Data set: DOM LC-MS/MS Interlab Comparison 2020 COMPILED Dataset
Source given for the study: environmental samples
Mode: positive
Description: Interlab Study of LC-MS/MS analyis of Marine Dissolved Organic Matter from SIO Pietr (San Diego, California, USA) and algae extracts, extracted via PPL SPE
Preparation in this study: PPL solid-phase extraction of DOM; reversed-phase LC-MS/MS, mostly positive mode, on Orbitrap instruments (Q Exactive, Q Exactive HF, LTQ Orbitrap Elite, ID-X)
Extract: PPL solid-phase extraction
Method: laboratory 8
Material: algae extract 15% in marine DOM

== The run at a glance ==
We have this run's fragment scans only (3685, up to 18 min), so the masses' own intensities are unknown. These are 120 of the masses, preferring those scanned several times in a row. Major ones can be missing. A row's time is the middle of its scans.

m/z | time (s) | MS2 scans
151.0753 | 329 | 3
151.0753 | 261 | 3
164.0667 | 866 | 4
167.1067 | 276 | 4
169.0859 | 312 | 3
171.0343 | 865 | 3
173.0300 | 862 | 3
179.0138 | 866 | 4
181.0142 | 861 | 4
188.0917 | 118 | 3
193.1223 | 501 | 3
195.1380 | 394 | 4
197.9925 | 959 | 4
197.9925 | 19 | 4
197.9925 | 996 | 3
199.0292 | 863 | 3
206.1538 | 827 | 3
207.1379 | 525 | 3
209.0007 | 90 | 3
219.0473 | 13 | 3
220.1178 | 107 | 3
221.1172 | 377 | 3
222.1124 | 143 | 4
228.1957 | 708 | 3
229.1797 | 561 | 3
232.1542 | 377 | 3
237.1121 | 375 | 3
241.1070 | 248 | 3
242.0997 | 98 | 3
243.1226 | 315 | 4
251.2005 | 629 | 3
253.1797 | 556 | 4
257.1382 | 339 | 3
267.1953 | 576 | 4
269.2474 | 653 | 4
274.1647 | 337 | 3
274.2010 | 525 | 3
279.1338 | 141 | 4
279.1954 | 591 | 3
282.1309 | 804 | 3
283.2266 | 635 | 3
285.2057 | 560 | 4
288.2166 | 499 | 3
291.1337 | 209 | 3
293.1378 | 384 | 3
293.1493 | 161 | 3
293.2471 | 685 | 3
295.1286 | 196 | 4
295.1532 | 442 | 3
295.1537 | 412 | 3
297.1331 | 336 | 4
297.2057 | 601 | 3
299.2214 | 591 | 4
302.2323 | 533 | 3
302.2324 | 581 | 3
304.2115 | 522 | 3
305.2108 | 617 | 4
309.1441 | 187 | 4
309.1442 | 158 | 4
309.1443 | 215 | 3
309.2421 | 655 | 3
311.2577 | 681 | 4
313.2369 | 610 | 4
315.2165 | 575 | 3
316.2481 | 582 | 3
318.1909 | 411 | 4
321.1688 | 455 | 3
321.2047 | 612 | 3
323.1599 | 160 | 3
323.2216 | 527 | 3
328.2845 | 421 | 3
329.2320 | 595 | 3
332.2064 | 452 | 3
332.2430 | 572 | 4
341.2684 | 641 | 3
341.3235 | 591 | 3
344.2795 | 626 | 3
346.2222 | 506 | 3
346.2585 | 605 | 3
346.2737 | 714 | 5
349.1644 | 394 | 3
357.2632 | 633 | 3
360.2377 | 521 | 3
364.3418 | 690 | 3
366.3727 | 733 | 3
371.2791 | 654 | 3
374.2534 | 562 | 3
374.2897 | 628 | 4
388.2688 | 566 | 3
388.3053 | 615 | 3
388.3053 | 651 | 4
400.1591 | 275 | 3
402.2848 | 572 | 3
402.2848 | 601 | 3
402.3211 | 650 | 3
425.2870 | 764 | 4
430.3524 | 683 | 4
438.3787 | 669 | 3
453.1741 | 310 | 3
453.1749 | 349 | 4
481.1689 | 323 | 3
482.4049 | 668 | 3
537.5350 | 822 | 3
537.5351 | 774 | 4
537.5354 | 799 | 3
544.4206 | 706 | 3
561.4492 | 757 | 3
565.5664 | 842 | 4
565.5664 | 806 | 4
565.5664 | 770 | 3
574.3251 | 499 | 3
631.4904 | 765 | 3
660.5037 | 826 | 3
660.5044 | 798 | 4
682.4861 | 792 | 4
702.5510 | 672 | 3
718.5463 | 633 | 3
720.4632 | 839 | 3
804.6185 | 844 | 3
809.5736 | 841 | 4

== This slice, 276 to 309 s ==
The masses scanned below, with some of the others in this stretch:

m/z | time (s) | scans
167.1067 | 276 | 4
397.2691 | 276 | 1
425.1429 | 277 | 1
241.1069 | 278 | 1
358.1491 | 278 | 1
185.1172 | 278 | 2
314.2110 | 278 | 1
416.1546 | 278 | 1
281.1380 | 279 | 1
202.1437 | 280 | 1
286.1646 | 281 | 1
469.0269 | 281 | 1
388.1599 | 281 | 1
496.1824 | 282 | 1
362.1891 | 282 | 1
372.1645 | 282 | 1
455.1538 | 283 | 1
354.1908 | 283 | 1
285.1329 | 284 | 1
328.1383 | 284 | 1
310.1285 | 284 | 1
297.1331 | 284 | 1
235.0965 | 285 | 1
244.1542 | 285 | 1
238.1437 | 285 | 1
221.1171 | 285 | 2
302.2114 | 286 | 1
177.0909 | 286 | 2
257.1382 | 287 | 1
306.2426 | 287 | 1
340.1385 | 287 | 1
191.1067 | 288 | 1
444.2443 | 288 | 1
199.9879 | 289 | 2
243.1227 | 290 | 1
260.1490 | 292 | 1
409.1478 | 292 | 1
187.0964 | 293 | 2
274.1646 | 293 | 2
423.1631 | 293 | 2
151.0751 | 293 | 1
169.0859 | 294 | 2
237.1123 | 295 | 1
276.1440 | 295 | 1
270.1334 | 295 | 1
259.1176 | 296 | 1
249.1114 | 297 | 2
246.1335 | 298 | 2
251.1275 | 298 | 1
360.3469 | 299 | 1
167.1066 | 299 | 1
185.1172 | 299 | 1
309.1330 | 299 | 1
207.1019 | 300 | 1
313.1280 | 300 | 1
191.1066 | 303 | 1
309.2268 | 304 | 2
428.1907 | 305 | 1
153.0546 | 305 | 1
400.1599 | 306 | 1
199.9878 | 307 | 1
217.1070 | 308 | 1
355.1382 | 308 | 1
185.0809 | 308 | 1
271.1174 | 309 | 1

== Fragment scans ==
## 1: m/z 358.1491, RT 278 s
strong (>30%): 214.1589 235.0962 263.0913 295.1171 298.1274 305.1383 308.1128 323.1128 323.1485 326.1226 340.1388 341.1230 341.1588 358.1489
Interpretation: Ion formula probably C16H24NO8+.
Assigned peaks: 358.1489 C16H24NO8+ (precursor) | 341.1230 C16H21O8+ (loss of NH3) | 340.1388 C16H22NO7+ (loss of H2O) | 323.1128 C16H19O7+ (loss of H2O + NH3) | 308.1128 C15H18NO6+ | 263.0913 C14H15O5+ | 235.0962 C13H15O4+ (loss of C3H9NO4)

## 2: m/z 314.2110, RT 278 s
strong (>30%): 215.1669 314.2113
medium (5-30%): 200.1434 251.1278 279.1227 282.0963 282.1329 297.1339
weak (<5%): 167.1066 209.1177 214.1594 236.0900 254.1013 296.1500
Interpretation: Ion formula probably C20H28NO2+.
Assigned peaks: 314.2113 C20H28NO2+ (precursor) | 215.1669 C15H21N+• | 214.1594 C15H20N+ (loss of C5H8O2) | 200.1434 C14H18N+ (loss of C6H10O2) | 167.1066 C10H15O2+ (loss of C10H13N)

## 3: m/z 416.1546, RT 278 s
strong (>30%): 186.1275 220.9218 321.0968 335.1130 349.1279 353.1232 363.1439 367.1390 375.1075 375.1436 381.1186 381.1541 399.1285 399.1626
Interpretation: Ion formula probably C18H26NO10+.
Assigned peaks: 399.1285 C18H23O10+ (loss of NH3) | 381.1186 C18H21O9+ (loss of H2O + NH3) | 353.1232 C17H21O8+ (loss of CH5NO2) | 335.1130 C17H19O7+ | 321.0968 C16H17O7+ | 186.1275 C13H16N+

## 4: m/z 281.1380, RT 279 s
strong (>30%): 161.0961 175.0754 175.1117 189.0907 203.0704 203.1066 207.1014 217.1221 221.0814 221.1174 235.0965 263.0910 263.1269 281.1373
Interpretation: Ion C15H21O5+, likely [M+H]+ of C15H20O5; structure open.
Possible structures for C15H20O5 [M+H]+ (probability): 0.32 C=C1C(=O)OC2C1CCC(C)C1(CCC(=O)O1)C2(C)O | 0.05 Artemisitene, C=C1C(=O)OC2OC3(C)CCC4C(C)CCC1C24OO3 | 0.63 other
Assigned peaks: 281.1373 C15H21O5+ (precursor) | 235.0965 C13H15O4+ (loss of C2H6O) | 221.1174 C13H17O3+ (loss of C2H4O2) | 221.0814 C12H13O4+ (loss of C3H8O) | 217.1221 C14H17O2+ (loss of CH2O2 + H2O) | 207.1014 C12H15O3+ (loss of C3H6O2) | 203.1066 C13H15O2+ (loss of C2H6O3) | 203.0704 C12H11O3+ | 189.0907 C12H13O2+ (loss of C3H8O3) | 175.1117 C12H15O+ (loss of C3H6O4) | 175.0754 C11H11O2+ (loss of C4H10O3) | 161.0961 C11H13O+ (loss of C4H8O4)

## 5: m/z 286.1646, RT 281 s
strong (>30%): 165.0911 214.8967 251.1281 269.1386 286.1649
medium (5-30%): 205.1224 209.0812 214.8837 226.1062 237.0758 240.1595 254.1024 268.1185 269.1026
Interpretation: Ion formula probably C14H24NO5+.
Assigned peaks: 286.1649 C14H24NO5+ (precursor) | 269.1386 C14H21O5+ (loss of NH3) | 251.1281 C14H19O4+ (loss of H2O + NH3) | 240.1595 C13H22NO3+ (loss of CH2O2) | 209.0812 C11H13O4+ | 205.1224 C13H17O2+ | 165.0911 C10H13O2+ (loss of C4H11NO3)

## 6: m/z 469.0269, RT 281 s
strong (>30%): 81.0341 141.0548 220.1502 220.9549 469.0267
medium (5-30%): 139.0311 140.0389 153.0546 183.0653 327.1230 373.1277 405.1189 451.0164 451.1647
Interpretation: Precursor loses H2O to 451.0164. Fragments with one fitting formula: 153.0546 C8H9O3+, 141.0548 C7H9O3+, 81.0341 C5H5O+. No confident formula. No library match.

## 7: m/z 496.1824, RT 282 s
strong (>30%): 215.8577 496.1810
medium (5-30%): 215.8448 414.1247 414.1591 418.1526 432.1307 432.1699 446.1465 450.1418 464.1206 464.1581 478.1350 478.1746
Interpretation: Precursor loses CH4O to 464.1581, C2H6O to 450.1418. No confident formula. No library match.

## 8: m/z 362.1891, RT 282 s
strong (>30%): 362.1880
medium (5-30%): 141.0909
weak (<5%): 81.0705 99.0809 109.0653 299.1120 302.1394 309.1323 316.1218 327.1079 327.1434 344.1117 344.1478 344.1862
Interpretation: Fragments with one fitting formula: 141.0909 C8H13O2+, 109.0653 C7H9O+, 99.0809 C6H11O+, 81.0705 C6H9+. No confident formula. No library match.

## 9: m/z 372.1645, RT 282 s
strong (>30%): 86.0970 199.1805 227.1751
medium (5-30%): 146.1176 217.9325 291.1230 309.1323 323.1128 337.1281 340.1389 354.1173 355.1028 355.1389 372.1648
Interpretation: Composition C17H26NO8+; not identified further. A better scan would help confirm this.
Assigned peaks: 372.1648 C17H26NO8+ (precursor) | 355.1389 C17H23O8+ (loss of NH3) | 340.1389 C16H22NO7+ (loss of CH4O) | 337.1281 C17H21O7+ (loss of H2O + NH3) | 323.1128 C16H19O7+ | 291.1230 C16H19O5+

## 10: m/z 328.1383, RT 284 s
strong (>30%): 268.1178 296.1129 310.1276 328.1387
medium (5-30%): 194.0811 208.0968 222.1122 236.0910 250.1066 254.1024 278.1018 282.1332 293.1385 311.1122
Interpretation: Ion formula probably C15H22NO7+.
Assigned peaks: 328.1387 C15H22NO7+ (precursor) | 311.1122 C15H19O7+ (loss of NH3) | 296.1129 C14H18NO6+ (loss of CH4O) | 282.1332 C14H20NO5+ (loss of CH2O2) | 268.1178 C13H18NO5+ (loss of C2H4O2) | 254.1024 C12H16NO5+ (loss of C3H6O2) | 222.1122 C12H16NO3+ (loss of C3H6O4) | 208.0968 C11H14NO3+ (loss of C4H8O4) | 194.0811 C10H12NO3+ (loss of C5H10O4)

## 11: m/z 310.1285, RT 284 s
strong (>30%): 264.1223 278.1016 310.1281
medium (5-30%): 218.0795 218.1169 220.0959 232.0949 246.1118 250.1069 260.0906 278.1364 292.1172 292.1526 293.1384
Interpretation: Ion C15H20NO6+, likely [M+H]+ of C15H19NO6; structure open.

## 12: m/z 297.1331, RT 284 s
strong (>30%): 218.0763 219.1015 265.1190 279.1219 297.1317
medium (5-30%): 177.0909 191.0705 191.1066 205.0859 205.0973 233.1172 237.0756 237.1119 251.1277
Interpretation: Ion C15H21O6+, likely [M+H]+ of C15H20O6; structure open.
Assigned peaks: 297.1317 C15H21O6+ (precursor) | 251.1277 C14H19O4+ (loss of CH2O2) | 237.1119 C13H17O4+ (loss of C2H4O2) | 237.0756 C12H13O5+ (loss of C3H8O) | 233.1172 C14H17O3+ (loss of CH2O2 + H2O) | 219.1015 C13H15O3+ (loss of C2H6O3) | 205.0859 C12H13O3+ (loss of C3H8O3) | 191.1066 C12H15O2+ (loss of C3H6O4) | 191.0705 C11H11O3+ (loss of C4H10O3) | 177.0909 C11H13O2+ (loss of C4H8O4)

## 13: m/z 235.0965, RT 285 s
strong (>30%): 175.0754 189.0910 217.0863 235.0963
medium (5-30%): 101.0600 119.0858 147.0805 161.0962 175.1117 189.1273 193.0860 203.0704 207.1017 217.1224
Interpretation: Composition C13H15O4+; not identified further.
Assigned peaks: 235.0963 C13H15O4+ (precursor) | 217.0863 C13H13O3+ (loss of H2O) | 207.1017 C12H15O3+ (loss of CO) | 203.0704 C12H11O3+ (loss of CH4O) | 193.0860 C11H13O3+ (loss of C2H2O) | 189.0910 C12H13O2+ (loss of CH2O2) | 175.0754 C11H11O2+ (loss of C2H4O2) | 161.0962 C11H13O+ (loss of C2H2O3) | 147.0805 C10H11O+ (loss of C3H4O3) | 119.0858 C9H11+ (loss of C4H4O4) | 101.0600 C5H9O2+ (loss of C8H6O2)

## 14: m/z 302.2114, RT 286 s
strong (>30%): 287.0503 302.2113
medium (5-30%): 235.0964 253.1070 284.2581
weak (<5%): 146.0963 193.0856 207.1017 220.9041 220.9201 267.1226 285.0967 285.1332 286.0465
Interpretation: Ion formula probably C19H28NO2+. Another ion of the same compound would help confirm this.

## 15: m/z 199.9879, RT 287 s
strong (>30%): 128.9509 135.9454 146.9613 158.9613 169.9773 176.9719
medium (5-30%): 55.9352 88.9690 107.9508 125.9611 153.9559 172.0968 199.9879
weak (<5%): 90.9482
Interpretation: Reads as inorganic or metal-containing ion.

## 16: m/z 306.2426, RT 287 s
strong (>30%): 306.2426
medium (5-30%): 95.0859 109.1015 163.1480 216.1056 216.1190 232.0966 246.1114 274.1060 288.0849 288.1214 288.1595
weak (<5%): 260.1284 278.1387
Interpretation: Ion formula probably C19H32NO2+.

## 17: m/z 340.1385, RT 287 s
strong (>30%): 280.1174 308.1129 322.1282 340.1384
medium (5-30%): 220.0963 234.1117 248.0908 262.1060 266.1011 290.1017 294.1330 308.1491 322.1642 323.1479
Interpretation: Ion C16H22NO7+, likely [M+H]+ of C16H21NO7; structure open.

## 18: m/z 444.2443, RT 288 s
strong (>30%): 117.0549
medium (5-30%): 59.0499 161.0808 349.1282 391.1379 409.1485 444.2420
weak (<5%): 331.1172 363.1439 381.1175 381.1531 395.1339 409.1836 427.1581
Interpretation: [M+NH4]+ of C18H34O11; a weak lead is COC(=O)COCCOCCOCCOCCOCCOCCOCC(=O)OC or something close to it. Class: Carboxylic acids and derivatives.
Possible structures for C18H34O11 [M+NH4]+ (probability): 0.34 COC(=O)COCCOCCOCCOCCOCCOCCOCC(=O)OC | 0.04 O=C(O)CCOCCOCCOCCOCCOCCOCCOCCC(=O)O | 0.62 other
Assigned peaks: 444.2420 C18H38NO11+ (precursor) | 161.0808 C7H13O4+ | 117.0549 C5H9O3+ | 59.0499 C3H7O+

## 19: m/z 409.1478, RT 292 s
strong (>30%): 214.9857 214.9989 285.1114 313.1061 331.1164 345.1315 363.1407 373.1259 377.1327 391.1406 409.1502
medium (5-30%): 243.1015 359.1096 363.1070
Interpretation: Composition C20H25O9+; not identified further. A better scan would help confirm this.

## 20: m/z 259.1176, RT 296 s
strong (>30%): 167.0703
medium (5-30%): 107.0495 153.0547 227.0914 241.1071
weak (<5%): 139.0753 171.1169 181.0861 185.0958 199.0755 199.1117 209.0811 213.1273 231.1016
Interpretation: Ion C12H19O6+, likely [M+H]+ of C12H18O6; structure open.
Assigned peaks: 241.1071 C12H17O5+ (loss of H2O) | 227.0914 C11H15O5+ (loss of CH4O) | 209.0811 C11H13O4+ | 181.0861 C10H13O3+ (loss of C2H6O3) | 167.0703 C9H11O3+ (loss of C3H8O3) | 153.0547 C8H9O3+ (loss of C4H10O3) | 107.0495 C7H7O+ (loss of C5H12O5)

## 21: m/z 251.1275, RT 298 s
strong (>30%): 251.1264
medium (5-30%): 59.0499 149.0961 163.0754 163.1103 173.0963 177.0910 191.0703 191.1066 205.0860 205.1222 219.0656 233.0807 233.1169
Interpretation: Precursor loses H2O to 233.1169, CH2O2 to 205.1222, C2H6O to 205.0860, C2H4O2 to 191.1066. Tentative formulas, best first: C14H19O4+, score 0.95. The first would be C14H18O4 as [M+H]+. If C14H19O4+: fragment formulas: 233.1169 C14H17O3+, 205.1222 C13H17O2+, 205.0860 C12H13O3+, 191.1066 C12H15O2+, 191.0703 C11H11O3+, 177.0910 C11H13O2+, 173.0963 C12H13O+, 163.0754 C10H11O2+, 149.0961 C10H13O+, 59.0499 C3H7O+. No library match. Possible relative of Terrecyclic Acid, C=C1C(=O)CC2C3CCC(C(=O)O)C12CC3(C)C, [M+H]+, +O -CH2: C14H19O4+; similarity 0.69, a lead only.

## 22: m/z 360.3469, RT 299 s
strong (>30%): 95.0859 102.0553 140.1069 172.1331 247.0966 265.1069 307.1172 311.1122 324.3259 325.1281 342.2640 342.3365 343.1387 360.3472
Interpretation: Ion formula probably C21H46NO3+.

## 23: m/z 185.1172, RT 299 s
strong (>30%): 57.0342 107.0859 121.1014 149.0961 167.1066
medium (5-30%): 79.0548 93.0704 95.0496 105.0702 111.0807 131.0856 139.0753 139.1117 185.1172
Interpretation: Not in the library, but it fragments like Loliolide (CC1(C)CC(O)CC2(C)OC(=O)C=C12) offset by -12.0000 = -C. 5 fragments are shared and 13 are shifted. Ion C10H17O3+, neutral C10H16O3. The formula is firmer than the structure.
Assigned peaks: 185.1172 C10H17O3+ (precursor) | 167.1066 C10H15O2+ (loss of H2O) | 149.0961 C10H13O+ (loss of 2 H2O) | 139.1117 C9H15O+ (loss of CH2O2) | 139.0753 C8H11O2+ (loss of C2H6O) | 131.0856 C10H11+ (loss of 3 H2O) | 121.1014 C9H13+ (loss of CH2O2 + H2O) | 111.0807 C7H11O+ (loss of C3H6O2) | 107.0859 C8H11+ (loss of C2H6O3) | 105.0702 C8H9+ | 95.0496 C6H7O+ (loss of C4H10O2) | 93.0704 C7H9+ (loss of C3H8O3) | 79.0548 C6H7+ (loss of C4H10O3)

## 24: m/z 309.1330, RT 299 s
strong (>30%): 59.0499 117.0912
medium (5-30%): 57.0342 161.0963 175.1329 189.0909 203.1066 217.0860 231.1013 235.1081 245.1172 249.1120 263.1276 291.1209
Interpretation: Ion C16H21O6+, likely [M+H]+ of C16H20O6; structure open.
Assigned peaks: 263.1276 C15H19O4+ (loss of CH2O2) | 249.1120 C14H17O4+ (loss of C2H4O2) | 245.1172 C15H17O3+ (loss of CH2O2 + H2O) | 231.1013 C14H15O3+ (loss of C2H6O3) | 217.0860 C13H13O3+ (loss of C3H8O3) | 203.1066 C13H15O2+ (loss of C3H6O4) | 189.0909 C12H13O2+ (loss of C4H8O4) | 161.0963 C11H13O+ (loss of C5H8O5) | 117.0912 C6H13O2+ (loss of C10H8O4) | 59.0499 C3H7O+ | 57.0342 C3H5O+

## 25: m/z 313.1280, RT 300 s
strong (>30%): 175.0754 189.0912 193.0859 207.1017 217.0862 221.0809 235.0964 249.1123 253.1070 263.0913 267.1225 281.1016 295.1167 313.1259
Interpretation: Precursor loses CH4O to 281.1016, CH2O2 to 267.1225, C2H4O2 to 253.1070, CH2O2 + H2O to 249.1123. No confident formula. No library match.

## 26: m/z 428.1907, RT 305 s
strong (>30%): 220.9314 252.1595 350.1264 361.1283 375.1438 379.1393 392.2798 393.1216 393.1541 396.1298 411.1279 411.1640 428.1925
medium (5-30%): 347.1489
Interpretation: Ion formula probably C20H30NO9+.

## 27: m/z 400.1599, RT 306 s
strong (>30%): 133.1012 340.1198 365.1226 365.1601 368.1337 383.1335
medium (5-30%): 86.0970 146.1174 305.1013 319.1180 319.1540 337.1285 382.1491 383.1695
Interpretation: Ion formula probably C18H26NO9+.
Assigned peaks: 383.1335 C18H23O9+ (loss of NH3) | 368.1337 C17H22NO8+ (loss of CH4O) | 337.1285 C17H21O7+ (loss of CH5NO2) | 319.1180 C17H19O6+ | 133.1012 C10H13+

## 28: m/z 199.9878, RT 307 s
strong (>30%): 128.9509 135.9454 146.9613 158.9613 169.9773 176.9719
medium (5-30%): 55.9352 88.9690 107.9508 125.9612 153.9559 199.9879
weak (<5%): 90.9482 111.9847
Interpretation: Reads as inorganic or metal-containing ion.

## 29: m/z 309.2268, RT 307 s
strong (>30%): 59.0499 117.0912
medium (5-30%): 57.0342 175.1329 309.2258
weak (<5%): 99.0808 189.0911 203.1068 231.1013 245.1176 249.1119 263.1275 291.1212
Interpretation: Ion C15H33O6+, likely [M+H]+ of C15H32O6; structure open. Class: Organooxygen compounds.
Possible structures for C15H32O6 [M+H]+ (probability): 0.28 PPG (5), CC(O)COC(C)COC(C)COC(C)COC(C)CO | 0.08 CC(O)COCC(C)OC(C)COCC(C)OC(C)CO | 0.04 CC(O)COC(C)COCC(C)OCC(C)OCC(C)O | 0.03 OCCCOCCCOCCCOCCCOCCCO | 0.57 other
Assigned peaks: 309.2258 C15H33O6+ (precursor) | 175.1329 C9H19O3+ (loss of C6H14O3) | 117.0912 C6H13O2+ (loss of C9H20O4) | 59.0499 C3H7O+ | 57.0342 C3H5O+

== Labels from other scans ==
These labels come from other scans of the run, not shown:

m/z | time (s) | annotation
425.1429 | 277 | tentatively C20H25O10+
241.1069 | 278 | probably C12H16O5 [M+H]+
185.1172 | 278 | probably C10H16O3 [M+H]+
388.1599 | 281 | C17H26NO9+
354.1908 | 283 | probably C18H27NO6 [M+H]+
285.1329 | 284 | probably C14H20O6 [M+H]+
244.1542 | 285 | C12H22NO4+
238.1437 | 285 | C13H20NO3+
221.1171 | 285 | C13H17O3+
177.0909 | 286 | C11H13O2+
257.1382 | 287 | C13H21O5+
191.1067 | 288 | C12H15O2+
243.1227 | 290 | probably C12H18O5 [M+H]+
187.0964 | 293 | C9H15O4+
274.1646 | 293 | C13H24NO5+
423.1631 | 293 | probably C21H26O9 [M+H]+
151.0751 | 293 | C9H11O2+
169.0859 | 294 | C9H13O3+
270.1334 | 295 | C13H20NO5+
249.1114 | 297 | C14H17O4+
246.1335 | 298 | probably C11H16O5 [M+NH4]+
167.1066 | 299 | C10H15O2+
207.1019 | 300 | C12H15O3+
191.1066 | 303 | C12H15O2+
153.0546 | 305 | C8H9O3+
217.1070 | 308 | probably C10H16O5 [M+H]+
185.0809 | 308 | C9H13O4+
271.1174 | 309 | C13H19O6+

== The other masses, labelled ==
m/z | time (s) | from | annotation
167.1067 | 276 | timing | probably [M+H-H2O]+ of the molecule that gives 185.1172 (C10H16O3)
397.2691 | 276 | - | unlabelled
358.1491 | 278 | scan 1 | tentatively C16H24NO8+
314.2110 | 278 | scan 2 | tentatively C20H28NO2+
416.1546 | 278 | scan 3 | tentatively C18H26NO10+
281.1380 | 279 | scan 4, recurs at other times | probably C15H20O5 [M+H]+ (perhaps background, or a peak's tail)
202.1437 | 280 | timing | probably [M+NH4]+ of the molecule that gives 185.1172 (C10H16O3)
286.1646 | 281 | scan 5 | tentatively C14H24NO5+
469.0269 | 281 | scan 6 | unlabelled
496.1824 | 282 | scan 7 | unlabelled
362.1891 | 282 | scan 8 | unlabelled
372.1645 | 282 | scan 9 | probably C17H26NO8+
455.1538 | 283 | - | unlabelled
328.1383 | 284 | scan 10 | tentatively C15H22NO7+
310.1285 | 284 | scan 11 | probably C15H19NO6 [M+H]+
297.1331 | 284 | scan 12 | probably C15H20O6 [M+H]+
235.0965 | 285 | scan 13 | C13H15O4+
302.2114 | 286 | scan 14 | tentatively C19H28NO2+
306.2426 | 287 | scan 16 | tentatively C19H32NO2+
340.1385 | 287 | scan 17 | probably C16H21NO7 [M+H]+
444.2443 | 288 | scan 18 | tentatively COC(=O)COCCOCCOCCOCCOCCOCCOCC(=O)OC or an isomer, C18H34O11 [M+NH4]+, usually a lab contaminant
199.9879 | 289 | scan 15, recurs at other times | probably an inorganic or metal-containing ion (perhaps background, or a peak's tail)
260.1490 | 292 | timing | probably [M+NH4]+ of the molecule that gives 243.1227 (C12H18O5)
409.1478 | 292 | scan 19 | probably C20H25O9+
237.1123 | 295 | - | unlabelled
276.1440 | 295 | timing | probably [M+NH4]+ of the molecule that gives 259.1176 (C12H18O6)
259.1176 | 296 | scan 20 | probably C12H18O6 [M+H]+
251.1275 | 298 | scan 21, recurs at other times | unlabelled (perhaps background, or a peak's tail)
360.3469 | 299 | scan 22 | tentatively C21H46NO3+
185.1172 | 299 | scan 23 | C10H17O3+
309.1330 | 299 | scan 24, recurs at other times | probably C16H20O6 [M+H]+ (perhaps background, or a peak's tail)
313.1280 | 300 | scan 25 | unlabelled
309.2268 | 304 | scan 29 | probably C15H32O6 [M+H]+
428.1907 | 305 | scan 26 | tentatively C20H30NO9+
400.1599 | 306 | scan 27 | tentatively C18H26NO9+
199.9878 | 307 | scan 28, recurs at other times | probably an inorganic or metal-containing ion (perhaps background, or a peak's tail)
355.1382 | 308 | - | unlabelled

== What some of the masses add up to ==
- At 278 s, 3 masses probably come from one molecule, C10H16O3: 185.1172 [M+H]+, 202.1437 [M+NH4]+ and 167.1067 [M+H-H2O]+.
- At 290 s, 2 masses probably come from one molecule, C12H18O5: 243.1227 [M+H]+ and 260.1490 [M+NH4]+.
- At 296 s, 2 masses probably come from one molecule, C12H18O6: 259.1176 [M+H]+ and 276.1440 [M+NH4]+.